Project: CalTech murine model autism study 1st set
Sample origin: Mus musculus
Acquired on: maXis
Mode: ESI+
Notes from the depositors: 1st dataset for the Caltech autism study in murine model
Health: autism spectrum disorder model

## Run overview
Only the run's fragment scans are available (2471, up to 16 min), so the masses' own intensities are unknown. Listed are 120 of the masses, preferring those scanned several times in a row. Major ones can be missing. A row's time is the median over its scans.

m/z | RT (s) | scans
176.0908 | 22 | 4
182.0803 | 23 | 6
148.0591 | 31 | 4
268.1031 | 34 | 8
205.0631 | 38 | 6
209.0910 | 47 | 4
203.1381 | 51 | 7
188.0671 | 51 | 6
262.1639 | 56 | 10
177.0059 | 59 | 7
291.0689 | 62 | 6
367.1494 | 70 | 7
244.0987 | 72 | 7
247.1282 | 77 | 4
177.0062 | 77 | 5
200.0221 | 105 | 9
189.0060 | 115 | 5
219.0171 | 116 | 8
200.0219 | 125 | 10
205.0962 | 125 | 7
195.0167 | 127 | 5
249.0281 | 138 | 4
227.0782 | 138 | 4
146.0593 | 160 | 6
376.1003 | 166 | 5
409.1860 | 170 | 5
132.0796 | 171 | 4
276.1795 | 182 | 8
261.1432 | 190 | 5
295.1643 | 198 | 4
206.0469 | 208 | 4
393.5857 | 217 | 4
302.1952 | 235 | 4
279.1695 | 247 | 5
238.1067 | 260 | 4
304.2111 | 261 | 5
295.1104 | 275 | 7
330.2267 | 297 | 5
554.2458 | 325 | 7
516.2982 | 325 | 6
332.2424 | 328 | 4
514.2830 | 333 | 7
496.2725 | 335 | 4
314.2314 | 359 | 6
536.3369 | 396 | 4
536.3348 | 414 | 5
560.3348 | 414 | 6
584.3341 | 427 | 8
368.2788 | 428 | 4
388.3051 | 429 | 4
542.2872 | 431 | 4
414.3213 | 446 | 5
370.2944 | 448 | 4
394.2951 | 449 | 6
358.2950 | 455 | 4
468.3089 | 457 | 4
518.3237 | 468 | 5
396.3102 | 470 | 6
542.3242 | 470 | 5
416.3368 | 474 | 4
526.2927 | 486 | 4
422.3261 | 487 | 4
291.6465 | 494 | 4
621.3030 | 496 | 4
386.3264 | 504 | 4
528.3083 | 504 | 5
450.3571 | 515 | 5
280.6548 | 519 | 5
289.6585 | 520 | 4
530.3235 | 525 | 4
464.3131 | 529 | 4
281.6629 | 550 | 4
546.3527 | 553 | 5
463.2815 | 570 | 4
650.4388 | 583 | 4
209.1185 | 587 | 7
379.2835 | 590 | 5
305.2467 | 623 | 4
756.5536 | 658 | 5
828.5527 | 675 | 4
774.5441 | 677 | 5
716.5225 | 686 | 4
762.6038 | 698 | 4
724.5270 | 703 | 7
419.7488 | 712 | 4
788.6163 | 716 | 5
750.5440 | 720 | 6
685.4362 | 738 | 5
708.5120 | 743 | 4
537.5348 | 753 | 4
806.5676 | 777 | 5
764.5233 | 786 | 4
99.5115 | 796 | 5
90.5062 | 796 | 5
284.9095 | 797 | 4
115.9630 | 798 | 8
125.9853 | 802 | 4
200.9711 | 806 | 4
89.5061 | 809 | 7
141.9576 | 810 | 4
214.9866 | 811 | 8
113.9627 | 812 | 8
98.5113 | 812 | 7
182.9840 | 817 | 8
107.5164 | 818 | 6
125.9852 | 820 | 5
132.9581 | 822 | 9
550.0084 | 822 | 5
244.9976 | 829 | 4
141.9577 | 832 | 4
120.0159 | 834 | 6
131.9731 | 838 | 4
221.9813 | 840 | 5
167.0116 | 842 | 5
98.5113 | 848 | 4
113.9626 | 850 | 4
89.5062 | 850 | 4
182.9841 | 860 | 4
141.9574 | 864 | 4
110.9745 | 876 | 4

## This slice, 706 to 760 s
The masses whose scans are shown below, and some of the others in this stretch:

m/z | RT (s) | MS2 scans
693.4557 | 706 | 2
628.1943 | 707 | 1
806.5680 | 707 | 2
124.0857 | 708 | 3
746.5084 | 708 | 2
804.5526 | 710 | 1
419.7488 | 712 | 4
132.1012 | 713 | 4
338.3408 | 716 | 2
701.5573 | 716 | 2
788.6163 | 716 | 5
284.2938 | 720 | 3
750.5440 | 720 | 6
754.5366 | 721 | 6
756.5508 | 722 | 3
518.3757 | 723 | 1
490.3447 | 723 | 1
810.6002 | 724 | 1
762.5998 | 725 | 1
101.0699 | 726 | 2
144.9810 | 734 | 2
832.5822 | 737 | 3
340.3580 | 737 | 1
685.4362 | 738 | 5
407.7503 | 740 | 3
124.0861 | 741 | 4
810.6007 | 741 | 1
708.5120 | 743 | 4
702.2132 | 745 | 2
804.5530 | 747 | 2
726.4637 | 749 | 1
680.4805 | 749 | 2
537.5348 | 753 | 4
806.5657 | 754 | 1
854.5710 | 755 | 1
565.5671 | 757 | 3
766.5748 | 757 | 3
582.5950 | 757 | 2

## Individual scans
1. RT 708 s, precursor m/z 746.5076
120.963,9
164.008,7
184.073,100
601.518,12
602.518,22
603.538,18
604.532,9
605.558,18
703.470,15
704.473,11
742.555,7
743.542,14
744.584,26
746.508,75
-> Tentative composition C41H74NNaO7P+.
Assigned peaks: m/z 164.008 C2H8NNaO4P+; m/z 601.518 C39H69O4+ loss of C2H5NNaO3P; m/z 704.473 C39H70NaO7P+•; m/z 746.508 C41H74NNaO7P+ (precursor)

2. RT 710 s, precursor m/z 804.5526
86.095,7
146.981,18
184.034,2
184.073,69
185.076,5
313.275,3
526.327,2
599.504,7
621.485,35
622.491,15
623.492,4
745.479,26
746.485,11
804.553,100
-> Losses from the precursor: C3H9N to 745.479. Fragments with one fitting formula: 86.095 C5H12N+. No formula scored well. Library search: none.

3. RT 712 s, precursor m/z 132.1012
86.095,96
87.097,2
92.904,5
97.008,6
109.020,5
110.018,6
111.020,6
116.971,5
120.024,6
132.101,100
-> C6H14NO2+; most likely C6H13NO2 as [M+H]+. No structure assigned. Likely class: Carboxylic acids and derivatives. A better scan would help confirm this.
Assigned peaks: m/z 86.095 C5H12N+ loss of CH2O2; m/z 132.101 C6H14NO2+ (precursor)
Candidates for C6H13NO2 [M+H]+, with the chance of each: Leucine, CC(C)CC(N)C(=O)O (0.26); Isoleucine, CCC(C)C(N)C(=O)O (0.05); none of these (0.69)

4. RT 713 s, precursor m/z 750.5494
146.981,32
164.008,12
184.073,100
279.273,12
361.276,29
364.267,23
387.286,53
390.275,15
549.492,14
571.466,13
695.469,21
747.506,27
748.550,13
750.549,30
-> No formula scored well. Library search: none.

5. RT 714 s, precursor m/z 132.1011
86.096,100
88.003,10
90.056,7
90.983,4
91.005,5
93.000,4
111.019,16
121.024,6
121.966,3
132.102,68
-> C6H14NO2+; most likely C6H13NO2 as [M+H]+. No structure assigned. A better scan would help confirm this.
Assigned peaks: m/z 86.096 C5H12N+ loss of CH2O2; m/z 132.102 C6H14NO2+ (precursor)
Candidates for C6H13NO2 [M+H]+, with the chance of each: Leucine, CC(C)CC(N)C(=O)O (0.26); Isoleucine, CCC(C)C(N)C(=O)O (0.05); none of these (0.69)

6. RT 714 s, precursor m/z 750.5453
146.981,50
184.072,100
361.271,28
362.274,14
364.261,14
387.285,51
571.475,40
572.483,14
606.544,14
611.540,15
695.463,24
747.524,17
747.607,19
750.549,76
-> No formula scored well. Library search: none.

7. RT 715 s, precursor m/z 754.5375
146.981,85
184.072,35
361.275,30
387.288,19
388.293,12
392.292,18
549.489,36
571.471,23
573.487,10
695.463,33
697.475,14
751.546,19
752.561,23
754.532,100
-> Tentative composition C42H77NO8P+.
Assigned peaks: m/z 184.072 C5H15NO4P+; m/z 361.275 C26H35N+•; m/z 387.288 C25H39O3+; m/z 388.293 C21H43NO3P+; m/z 549.489 C38H63NO+•; m/z 695.463 C39H68O8P+ loss of C3H9N; m/z 697.475 C39H70O8P+ loss of C3H7N; m/z 754.532 C42H77NO8P+ (precursor)

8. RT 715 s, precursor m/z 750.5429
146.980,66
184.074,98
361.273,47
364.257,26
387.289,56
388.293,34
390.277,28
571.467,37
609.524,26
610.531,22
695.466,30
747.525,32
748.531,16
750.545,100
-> Losses from the precursor: C2H8NO4P to 609.524. No formula scored well. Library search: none.

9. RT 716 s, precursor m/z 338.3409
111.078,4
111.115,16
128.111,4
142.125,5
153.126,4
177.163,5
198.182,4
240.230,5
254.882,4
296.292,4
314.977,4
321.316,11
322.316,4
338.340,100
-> Probably FA 22:1 amide, C22H43NO, as [M+H]+.

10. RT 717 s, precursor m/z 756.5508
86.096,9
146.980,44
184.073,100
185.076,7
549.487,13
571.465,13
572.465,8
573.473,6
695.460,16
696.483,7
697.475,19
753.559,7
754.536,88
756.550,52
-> C42H79NO8P+; most likely C42H78NO8P as [M+H]+. No structure assigned.

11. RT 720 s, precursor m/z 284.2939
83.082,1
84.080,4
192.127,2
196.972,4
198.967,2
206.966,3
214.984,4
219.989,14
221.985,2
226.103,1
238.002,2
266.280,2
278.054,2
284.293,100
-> Tentative composition C18H38NO+.

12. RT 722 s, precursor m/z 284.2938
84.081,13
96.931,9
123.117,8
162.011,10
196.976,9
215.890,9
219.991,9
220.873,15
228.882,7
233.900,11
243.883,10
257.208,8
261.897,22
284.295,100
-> Tentative composition C18H38NO+.

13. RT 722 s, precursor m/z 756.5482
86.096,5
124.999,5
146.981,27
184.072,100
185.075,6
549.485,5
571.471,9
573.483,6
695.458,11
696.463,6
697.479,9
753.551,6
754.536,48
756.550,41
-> C42H79NO8P+; most likely C42H78NO8P as [M+H]+. No structure assigned.
Assigned peaks: m/z 86.096 C5H12N+; m/z 124.999 C2H6O4P+; m/z 184.072 C5H15NO4P+; m/z 549.485 C35H65O4+; m/z 573.483 C37H65O4+ loss of C5H14NO4P; m/z 697.479 C39H70O8P+ loss of C3H9N; m/z 756.550 C42H79NO8P+ (precursor)

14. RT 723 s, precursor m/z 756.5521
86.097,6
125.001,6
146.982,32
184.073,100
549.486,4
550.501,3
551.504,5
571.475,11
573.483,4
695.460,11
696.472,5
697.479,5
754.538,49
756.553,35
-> C42H79NO8P+; most likely C42H78NO8P as [M+H]+. No structure assigned.

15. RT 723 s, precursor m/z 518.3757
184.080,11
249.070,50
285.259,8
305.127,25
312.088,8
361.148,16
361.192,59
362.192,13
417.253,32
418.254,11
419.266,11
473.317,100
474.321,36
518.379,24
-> Losses from the precursor: C2H7N to 473.317. No formula scored well. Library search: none.

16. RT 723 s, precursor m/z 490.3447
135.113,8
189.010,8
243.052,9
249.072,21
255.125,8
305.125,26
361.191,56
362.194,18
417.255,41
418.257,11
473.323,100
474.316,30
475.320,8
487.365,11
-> Tentative composition C29H49NO3P+. A better scan would help confirm this.

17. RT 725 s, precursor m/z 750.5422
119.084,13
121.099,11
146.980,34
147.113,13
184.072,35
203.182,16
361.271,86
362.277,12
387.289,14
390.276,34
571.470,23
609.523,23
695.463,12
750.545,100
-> Losses from the precursor: C2H8NO4P to 609.523. Fragments with one fitting formula: 119.084 C9H11+. No formula scored well. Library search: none.

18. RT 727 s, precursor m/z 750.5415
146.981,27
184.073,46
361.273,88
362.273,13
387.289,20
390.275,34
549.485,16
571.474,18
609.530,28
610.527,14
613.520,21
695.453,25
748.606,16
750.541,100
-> Composition C43H77NO7P+; not identified further.
Assigned peaks: m/z 184.073 C5H15NO4P+; m/z 361.273 C23H37O3+; m/z 549.485 C35H65O4+; m/z 609.530 C38H74O3P+ loss of C5H3NO4; m/z 610.527 C37H73NO3P+ loss of C6H4O4; m/z 750.541 C43H77NO7P+ (precursor)

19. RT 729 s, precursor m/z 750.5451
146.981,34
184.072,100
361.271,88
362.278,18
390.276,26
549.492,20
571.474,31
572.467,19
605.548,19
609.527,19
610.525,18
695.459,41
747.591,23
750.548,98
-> Losses from the precursor: C2H8NO4P to 609.527. No formula scored well. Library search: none.

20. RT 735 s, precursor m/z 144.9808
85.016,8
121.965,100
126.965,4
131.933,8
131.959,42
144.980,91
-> Tentative composition C2H7ClO3P+. Much of the strong signal is not assigned to this ion.

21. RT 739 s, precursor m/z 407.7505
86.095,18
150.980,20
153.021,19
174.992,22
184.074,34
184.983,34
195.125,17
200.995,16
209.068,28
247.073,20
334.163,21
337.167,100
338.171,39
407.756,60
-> Fragments with one fitting formula: 86.095 C5H12N+. No formula scored well. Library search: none.

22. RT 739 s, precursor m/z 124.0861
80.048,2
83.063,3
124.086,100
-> Tentative composition C6H10N3+. A better scan would help confirm this.

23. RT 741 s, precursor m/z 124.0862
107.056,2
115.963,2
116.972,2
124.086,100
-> Tentative composition C6H10N3+.

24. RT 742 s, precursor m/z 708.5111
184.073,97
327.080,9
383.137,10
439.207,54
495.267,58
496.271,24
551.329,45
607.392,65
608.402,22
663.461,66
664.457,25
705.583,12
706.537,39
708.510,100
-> Tentative composition C37H75NO9P+. A better scan would help confirm this.
Assigned peaks: m/z 184.073 C5H15NO4P+; m/z 439.207 C19H36O9P+; m/z 495.267 C23H44O9P+; m/z 551.329 C27H52O9P+ loss of C10H23N; m/z 607.392 C31H60O9P+ loss of C6H15N; m/z 708.510 C37H75NO9P+ (precursor)

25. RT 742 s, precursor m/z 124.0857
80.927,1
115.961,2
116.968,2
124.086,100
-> Tentative composition C6H10N3+. A better scan would help confirm this.

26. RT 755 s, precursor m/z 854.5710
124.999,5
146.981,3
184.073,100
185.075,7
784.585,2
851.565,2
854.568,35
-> Lipid PC 42:10 (C50H80NO8P, [M+H]+); chains and positions are not fixed.
Assigned peaks: m/z 124.999 C2H6O4P+; m/z 854.568 C50H81NO8P+ (precursor)

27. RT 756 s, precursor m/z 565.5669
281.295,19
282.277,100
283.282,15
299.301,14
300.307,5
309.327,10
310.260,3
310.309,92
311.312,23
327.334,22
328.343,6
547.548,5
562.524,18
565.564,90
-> [M+H]+ of C36H72N2O2; probably N-[2-(hexadecanoylamino)ethyl]octadecanamide, CCCCCCCCCCCCCCCCCC(=O)NCCNC(=O)CCCCCCCCCCCCCCC or a near isomer. Likely class: Fatty Acyls. A better scan would help confirm this.
Assigned peaks: m/z 281.295 C18H37N2+; m/z 282.277 C18H36NO+; m/z 310.309 C20H40NO+; m/z 327.334 C20H43N2O+; m/z 565.564 C36H73N2O2+ (precursor)

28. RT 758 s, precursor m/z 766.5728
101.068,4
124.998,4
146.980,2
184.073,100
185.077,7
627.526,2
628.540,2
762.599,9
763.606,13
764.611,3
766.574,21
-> Composition C44H81NO7P+; not identified further. A better scan would help confirm this.
Assigned peaks: m/z 184.073 C5H15NO4P+; m/z 766.574 C44H81NO7P+ (precursor)

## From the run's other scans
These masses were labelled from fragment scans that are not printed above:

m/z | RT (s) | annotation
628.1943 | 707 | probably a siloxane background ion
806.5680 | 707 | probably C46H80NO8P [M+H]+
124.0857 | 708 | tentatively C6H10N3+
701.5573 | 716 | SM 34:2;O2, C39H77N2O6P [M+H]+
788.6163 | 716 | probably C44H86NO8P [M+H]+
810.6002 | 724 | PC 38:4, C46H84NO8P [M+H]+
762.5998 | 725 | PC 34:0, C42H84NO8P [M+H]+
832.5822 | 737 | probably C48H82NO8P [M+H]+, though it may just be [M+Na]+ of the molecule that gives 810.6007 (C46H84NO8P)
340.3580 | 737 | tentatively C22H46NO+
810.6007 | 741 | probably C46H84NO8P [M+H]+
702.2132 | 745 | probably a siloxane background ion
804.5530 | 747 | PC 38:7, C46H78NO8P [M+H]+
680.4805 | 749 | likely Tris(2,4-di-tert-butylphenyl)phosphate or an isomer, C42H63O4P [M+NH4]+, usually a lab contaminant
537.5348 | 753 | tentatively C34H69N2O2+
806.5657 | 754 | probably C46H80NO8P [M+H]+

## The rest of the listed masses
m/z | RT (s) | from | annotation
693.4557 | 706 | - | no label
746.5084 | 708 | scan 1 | tentatively C41H74NNaO7P+
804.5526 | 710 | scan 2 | no label
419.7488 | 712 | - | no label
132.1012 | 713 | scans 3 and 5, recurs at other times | probably C6H13NO2 [M+H]+ (perhaps background, or a peak's tail)
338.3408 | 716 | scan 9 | likely FA 22:1 amide, C22H43NO [M+H]+, usually a lab contaminant
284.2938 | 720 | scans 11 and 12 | tentatively C18H38NO+
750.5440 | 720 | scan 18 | C43H77NO7P+
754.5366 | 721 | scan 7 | tentatively C42H77NO8P+
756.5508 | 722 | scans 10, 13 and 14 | probably C42H78NO8P [M+H]+
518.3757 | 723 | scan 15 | no label
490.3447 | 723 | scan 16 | tentatively C29H49NO3P+
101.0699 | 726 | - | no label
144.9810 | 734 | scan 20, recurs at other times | tentatively C2H7ClO3P+ (the spectrum may be mixed) (perhaps background, or a peak's tail)
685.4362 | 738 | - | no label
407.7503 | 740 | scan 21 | no label
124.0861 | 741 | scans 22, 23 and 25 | tentatively C6H10N3+
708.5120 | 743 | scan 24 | tentatively C37H75NO9P+
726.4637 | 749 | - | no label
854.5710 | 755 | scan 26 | PC 42:10, C50H80NO8P [M+H]+
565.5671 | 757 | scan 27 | likely N-[2-(hexadecanoylamino)ethyl]octadecanamide or an isomer, C36H72N2O2 [M+H]+, usually a lab contaminant
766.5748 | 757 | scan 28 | probably C44H81NO7P+
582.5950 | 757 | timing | probably [M+NH4]+ of the molecule that gives 565.5671 (likely N-[2-(hexadecanoylamino)ethyl]octadecanamide or an isomer), usually a lab contaminant

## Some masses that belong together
- At 757 s, 2 masses probably come from one molecule, likely N-[2-(hexadecanoylamino)ethyl]octadecanamide or an isomer (C36H72N2O2), usually a lab contaminant: 565.5671 [M+H]+ and 582.5950 [M+NH4]+.